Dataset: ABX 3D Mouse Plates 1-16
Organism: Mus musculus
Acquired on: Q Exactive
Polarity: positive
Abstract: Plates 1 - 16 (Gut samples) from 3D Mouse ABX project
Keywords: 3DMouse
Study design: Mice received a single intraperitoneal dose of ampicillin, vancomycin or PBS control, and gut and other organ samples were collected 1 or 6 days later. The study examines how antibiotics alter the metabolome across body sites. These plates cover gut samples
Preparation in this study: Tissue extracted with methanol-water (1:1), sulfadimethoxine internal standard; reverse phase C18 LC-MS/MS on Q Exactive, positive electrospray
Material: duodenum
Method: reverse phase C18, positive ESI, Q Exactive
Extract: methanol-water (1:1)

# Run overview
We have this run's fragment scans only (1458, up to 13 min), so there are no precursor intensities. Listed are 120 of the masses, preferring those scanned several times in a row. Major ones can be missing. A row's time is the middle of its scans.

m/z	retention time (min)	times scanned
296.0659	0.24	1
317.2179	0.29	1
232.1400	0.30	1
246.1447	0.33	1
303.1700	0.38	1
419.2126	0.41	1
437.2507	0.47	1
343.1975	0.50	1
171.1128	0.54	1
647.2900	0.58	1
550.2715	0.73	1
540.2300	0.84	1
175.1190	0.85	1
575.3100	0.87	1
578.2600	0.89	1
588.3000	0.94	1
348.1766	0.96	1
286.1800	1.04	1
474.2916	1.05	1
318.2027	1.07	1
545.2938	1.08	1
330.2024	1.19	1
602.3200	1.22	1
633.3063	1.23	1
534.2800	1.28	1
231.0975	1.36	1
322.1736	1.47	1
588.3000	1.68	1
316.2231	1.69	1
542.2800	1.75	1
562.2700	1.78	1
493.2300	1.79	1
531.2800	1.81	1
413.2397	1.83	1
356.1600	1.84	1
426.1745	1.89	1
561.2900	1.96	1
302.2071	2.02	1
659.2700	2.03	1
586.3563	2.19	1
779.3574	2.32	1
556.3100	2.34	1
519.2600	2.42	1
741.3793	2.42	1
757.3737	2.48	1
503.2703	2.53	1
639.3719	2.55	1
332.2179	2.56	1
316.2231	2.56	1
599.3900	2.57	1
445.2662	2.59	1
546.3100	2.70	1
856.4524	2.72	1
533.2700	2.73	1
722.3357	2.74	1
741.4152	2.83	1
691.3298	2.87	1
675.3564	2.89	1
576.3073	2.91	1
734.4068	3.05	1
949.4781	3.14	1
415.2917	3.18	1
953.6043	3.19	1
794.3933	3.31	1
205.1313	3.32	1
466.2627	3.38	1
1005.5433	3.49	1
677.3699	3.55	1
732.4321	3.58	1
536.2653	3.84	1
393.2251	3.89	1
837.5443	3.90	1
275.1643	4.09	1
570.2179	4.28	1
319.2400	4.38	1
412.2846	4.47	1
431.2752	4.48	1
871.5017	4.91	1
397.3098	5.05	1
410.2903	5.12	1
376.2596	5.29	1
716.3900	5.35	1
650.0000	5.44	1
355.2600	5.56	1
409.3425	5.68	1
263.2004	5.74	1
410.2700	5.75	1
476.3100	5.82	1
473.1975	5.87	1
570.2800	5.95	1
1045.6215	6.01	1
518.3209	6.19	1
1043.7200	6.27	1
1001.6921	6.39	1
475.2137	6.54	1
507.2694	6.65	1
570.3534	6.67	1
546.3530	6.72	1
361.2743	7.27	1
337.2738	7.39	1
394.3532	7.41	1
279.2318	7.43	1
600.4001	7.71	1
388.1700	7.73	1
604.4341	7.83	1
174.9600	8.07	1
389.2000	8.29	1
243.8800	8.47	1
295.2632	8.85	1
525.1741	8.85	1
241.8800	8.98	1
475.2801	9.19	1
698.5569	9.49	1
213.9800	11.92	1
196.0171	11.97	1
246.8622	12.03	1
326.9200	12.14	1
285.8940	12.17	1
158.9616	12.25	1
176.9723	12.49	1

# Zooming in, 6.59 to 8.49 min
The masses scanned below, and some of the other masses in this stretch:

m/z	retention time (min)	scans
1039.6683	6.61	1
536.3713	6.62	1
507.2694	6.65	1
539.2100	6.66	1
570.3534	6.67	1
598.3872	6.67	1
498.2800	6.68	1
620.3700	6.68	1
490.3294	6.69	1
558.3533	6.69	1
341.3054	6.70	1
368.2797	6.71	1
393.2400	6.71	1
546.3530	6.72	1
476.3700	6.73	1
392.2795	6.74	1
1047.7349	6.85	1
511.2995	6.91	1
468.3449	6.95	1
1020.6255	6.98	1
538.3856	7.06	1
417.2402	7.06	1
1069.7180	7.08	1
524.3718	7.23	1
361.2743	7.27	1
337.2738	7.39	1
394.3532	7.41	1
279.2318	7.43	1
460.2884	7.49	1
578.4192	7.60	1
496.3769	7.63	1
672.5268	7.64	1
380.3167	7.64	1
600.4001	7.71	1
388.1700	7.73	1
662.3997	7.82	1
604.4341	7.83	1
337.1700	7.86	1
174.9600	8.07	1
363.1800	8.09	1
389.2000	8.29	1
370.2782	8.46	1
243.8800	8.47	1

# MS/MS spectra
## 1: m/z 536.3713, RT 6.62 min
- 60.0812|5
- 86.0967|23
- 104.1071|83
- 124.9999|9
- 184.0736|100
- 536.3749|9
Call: Level 3: LPC 19:1 | C27H54NO7P | [M+H]+. Double-bond position and branching are not determined.
Assigned peaks: 60.0812: C3H10N+ | 86.0967: C5H12N+ | 104.1071: C5H14NO+ | 124.9999: C2H6O4P+ | 184.0736: C5H15NO4P+ | 536.3749: C27H55NO7P+ precursor

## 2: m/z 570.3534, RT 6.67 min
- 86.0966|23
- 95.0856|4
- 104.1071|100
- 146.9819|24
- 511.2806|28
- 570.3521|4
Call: A weak lead: LPC 20:2, C28H54NO7P, [M+Na]+. (p = 0.54).
Assigned peaks: 86.0966: C5H12N+ | 95.0856: C7H11+ | 104.1071: C5H14NO+ | 146.9819: C2H5NaO4P+ | 511.2806: C25H45NaO7P+ (C3H9N lost) | 570.3521: C28H54NNaO7P+ precursor

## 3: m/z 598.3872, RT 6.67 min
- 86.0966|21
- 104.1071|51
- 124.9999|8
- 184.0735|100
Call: Lipid: LPC 24:5 (C32H56NO7P, [M+H]+). Double-bond position and branching are not determined.
Assigned peaks: 86.0966: C5H12N+ | 104.1071: C5H14NO+ | 124.9999: C2H6O4P+ | 184.0735: C5H15NO4P+

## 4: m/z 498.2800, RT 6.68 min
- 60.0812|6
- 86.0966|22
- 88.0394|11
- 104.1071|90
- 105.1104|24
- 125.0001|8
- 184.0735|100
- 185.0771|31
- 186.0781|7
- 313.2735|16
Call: Low-mass fragments fit 104.1071 C5H14NO+, 88.0394 C3H6NO2+, 86.0966 C5H12N+, 60.0812 C3H10N+.

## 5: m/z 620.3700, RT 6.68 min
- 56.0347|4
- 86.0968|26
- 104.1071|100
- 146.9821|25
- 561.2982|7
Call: Comes out with scan 3, and the two masses fit one molecule, C32H56NO7P, as [M+H]+ there and [M+Na]+ here. Probably LPC 24:5, C32H56NO7P, as [M+Na]+. (p = 0.70).
Assigned peaks: 86.0968: C5H12N+ | 104.1071: C5H14NO+ | 146.9821: C2H5NaO4P+ | 561.2982: C29H47NaO7P+ (C3H9N lost)

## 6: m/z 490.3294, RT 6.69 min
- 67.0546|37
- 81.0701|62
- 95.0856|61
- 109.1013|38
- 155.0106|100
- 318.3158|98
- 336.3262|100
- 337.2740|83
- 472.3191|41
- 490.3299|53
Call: Probably LPE O-20:3, C25H48NO6P, as [M+H]+. (p = 0.89).
Assigned peaks: 67.0546: C5H7+ | 81.0701: C6H9+ | 95.0856: C7H11+ | 109.1013: C8H13+ | 155.0106: C3H8O5P+ | 318.3158: C22H40N+ | 336.3262: C22H42NO+ | 337.2740: C21H37O3+ | 472.3191: C25H47NO5P+ (H2O lost) | 490.3299: C25H49NO6P+ precursor

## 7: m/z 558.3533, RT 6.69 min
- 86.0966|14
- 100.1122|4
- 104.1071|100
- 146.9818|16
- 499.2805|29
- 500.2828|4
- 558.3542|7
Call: Appears at about the same time as scan 1, and the two masses fit one molecule, C27H54NO7P, as [M+H]+ there and [M+Na]+ here. A weak lead: LPC 19:1, C27H54NO7P, [M+Na]+. (p = 0.50).
Assigned peaks: 86.0966: C5H12N+ | 100.1122: C6H14N+ | 104.1071: C5H14NO+ | 146.9818: C2H5NaO4P+ | 499.2805: C24H45NaO7P+ (C3H9N lost) | 558.3542: C27H54NNaO7P+ precursor

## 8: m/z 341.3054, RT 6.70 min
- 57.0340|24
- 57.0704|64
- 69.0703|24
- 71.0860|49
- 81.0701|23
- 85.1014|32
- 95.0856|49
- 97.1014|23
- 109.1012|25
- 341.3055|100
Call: Probably MG 18:0, C21H42O4, as [M+H-H2O]+. (p = 0.80).
Assigned peaks: 57.0340: C3H5O+ | 57.0704: C4H9+ | 69.0703: C5H9+ | 71.0860: C5H11+ | 81.0701: C6H9+ | 85.1014: C6H13+ | 95.0856: C7H11+ | 97.1014: C7H13+ | 109.1012: C8H13+ | 341.3055: C21H41O3+ precursor

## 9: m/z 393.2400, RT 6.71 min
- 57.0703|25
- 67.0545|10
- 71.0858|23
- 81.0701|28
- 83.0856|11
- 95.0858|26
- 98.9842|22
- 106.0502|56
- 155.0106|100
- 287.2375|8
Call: Ion formula probably C19H38O6P+. This scan alone may not settle the call. (p = 0.82).
Assigned peaks: 57.0703: C4H9+ | 67.0545: C5H7+ | 71.0858: C5H11+ | 81.0701: C6H9+ | 83.0856: C6H11+ | 95.0858: C7H11+ | 98.9842: H4O4P+ | 155.0106: C3H8O5P+
Ranked candidates for C19H37O6P [M+H]+: CPA(16:0/0:0), CCCCCCCCCCCCCCCC(=O)OCC1COP(=O)(O)O1 0.10 | something else 0.90

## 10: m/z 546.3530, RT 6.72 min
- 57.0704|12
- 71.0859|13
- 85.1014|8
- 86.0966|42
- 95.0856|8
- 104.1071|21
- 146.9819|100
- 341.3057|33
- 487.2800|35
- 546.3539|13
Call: Likely formula C26H54NO7P ([M+Na]+, ion C26H54NNaO7P+). (p = 1.00). Likely class: Glycerophospholipids.
Assigned peaks: 57.0704: C4H9+ | 71.0859: C5H11+ | 85.1014: C6H13+ | 86.0966: C5H12N+ | 95.0856: C7H11+ | 104.1071: C5H14NO+ | 146.9819: C2H5NaO4P+ | 341.3057: C21H41O3+ | 487.2800: C23H45NaO7P+ (C3H9N lost) | 546.3539: C26H54NNaO7P+ precursor

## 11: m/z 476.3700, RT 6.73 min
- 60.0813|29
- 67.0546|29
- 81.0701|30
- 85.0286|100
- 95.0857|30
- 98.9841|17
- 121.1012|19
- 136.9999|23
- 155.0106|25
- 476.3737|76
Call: Low-mass fragments fit 121.1012 C9H13+, 95.0857 C7H11+, 85.0286 C4H5O2+, 81.0701 C6H9+, 67.0546 C5H7+, 60.0813 C3H10N+. Formula candidates: C24H50N3O6+, score 0.09.

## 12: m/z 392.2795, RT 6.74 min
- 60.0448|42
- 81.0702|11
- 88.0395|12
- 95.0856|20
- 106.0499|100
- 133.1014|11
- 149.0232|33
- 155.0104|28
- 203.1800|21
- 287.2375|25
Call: A weak lead: FA 20:4 amide of serine, C23H37NO4, [M+H]+. (p = 0.52).
Assigned peaks: 60.0448: C2H6NO+ | 81.0702: C6H9+ | 88.0395: C3H6NO2+ | 95.0856: C7H11+ | 106.0499: C3H8NO3+ | 133.1014: C10H13+ | 149.0232: C8H5O3+ | 203.1800: C15H23+ | 287.2375: C20H31O+

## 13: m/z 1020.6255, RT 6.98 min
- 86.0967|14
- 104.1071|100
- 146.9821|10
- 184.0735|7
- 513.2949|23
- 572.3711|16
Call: Low-mass fragments fit 104.1071 C5H14NO+, 86.0967 C5H12N+.

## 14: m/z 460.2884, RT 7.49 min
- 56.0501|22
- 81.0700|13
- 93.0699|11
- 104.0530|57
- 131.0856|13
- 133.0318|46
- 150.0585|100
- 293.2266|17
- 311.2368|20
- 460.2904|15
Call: A weak lead: FA 22:6 amide of methionine, C27H41NO3S, [M+H]+. (p = 0.68).
Assigned peaks: 56.0501: C3H6N+ | 81.0700: C6H9+ | 93.0699: C7H9+ | 104.0530: C4H10NS+ | 131.0856: C10H11+ | 133.0318: C5H9O2S+ | 150.0585: C5H12NO2S+ | 293.2266: C22H29+ | 311.2368: C22H31O+ | 460.2904: C27H42NO3S+ precursor

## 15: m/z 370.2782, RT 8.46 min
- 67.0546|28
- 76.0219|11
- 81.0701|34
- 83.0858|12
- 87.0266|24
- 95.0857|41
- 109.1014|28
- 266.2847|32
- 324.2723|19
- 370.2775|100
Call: Ion formula probably C21H40NO2S+. (p = 0.66).
Assigned peaks: 67.0546: C5H7+ | 76.0219: C2H6NS+ | 81.0701: C6H9+ | 83.0858: C6H11+ | 87.0266: C4H7S+ | 95.0857: C7H11+ | 109.1014: C8H13+ | 266.2847: C18H36N+ | 324.2723: C20H38NS+ (CH2O2 lost) | 370.2775: C21H40NO2S+ precursor
Ranked candidates for C21H39NO2S [M+H]+: CCCCCCCCC=CCCCCCCCC1NC(C(=O)O)CS1 (in silico) 0.16 | something else 0.84

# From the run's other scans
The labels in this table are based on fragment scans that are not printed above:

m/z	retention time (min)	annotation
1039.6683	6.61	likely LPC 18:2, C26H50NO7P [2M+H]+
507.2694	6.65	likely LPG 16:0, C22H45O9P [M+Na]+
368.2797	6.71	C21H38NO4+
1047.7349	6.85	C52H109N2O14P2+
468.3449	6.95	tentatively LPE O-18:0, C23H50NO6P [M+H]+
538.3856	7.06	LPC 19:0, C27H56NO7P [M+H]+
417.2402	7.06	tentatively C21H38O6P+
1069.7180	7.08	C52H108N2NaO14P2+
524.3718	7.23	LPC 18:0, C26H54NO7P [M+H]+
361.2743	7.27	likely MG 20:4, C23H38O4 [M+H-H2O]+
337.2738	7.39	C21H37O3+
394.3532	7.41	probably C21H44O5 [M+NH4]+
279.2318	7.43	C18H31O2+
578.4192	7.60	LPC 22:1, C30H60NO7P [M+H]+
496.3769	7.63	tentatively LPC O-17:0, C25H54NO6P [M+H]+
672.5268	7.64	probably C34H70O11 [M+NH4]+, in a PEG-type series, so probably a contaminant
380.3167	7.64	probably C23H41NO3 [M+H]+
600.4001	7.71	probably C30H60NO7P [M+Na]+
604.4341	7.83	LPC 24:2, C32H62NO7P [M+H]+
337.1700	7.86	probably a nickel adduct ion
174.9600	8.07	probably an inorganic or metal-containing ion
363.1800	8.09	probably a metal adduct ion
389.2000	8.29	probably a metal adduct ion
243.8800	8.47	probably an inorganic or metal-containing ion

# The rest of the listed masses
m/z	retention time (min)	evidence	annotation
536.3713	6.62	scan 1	LPC 19:1, C27H54NO7P [M+H]+
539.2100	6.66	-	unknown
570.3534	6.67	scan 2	tentatively LPC 20:2, C28H54NO7P [M+Na]+
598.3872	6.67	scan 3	LPC 24:5, C32H56NO7P [M+H]+
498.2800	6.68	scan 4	unknown
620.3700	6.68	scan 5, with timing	probably [M+Na]+ of the molecule that gives 598.3872 (LPC 24:5)
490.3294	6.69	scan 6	likely LPE O-20:3, C25H48NO6P [M+H]+
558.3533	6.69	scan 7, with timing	probably [M+Na]+ of the molecule that gives 536.3713 (LPC 19:1)
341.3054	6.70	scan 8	likely MG 18:0, C21H42O4 [M+H-H2O]+
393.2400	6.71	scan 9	tentatively C19H38O6P+
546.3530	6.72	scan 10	probably C26H54NO7P [M+Na]+
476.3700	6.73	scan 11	unknown
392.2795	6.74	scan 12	tentatively FA 20:4 amide of serine, C23H37NO4 [M+H]+
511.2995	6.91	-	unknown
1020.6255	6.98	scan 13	unknown
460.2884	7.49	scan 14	tentatively FA 22:6 amide of methionine, C27H41NO3S [M+H]+
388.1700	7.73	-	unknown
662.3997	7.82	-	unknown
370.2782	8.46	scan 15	tentatively C21H40NO2S+

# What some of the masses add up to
- At 6.62 min, 2 masses probably come from one molecule, LPC 19:1 (C27H54NO7P): 536.3713 [M+H]+ and 558.3533 [M+Na]+.
- At 6.67 min, 2 masses probably come from one molecule, LPC 24:5 (C32H56NO7P): 598.3872 [M+H]+ and 620.3700 [M+Na]+.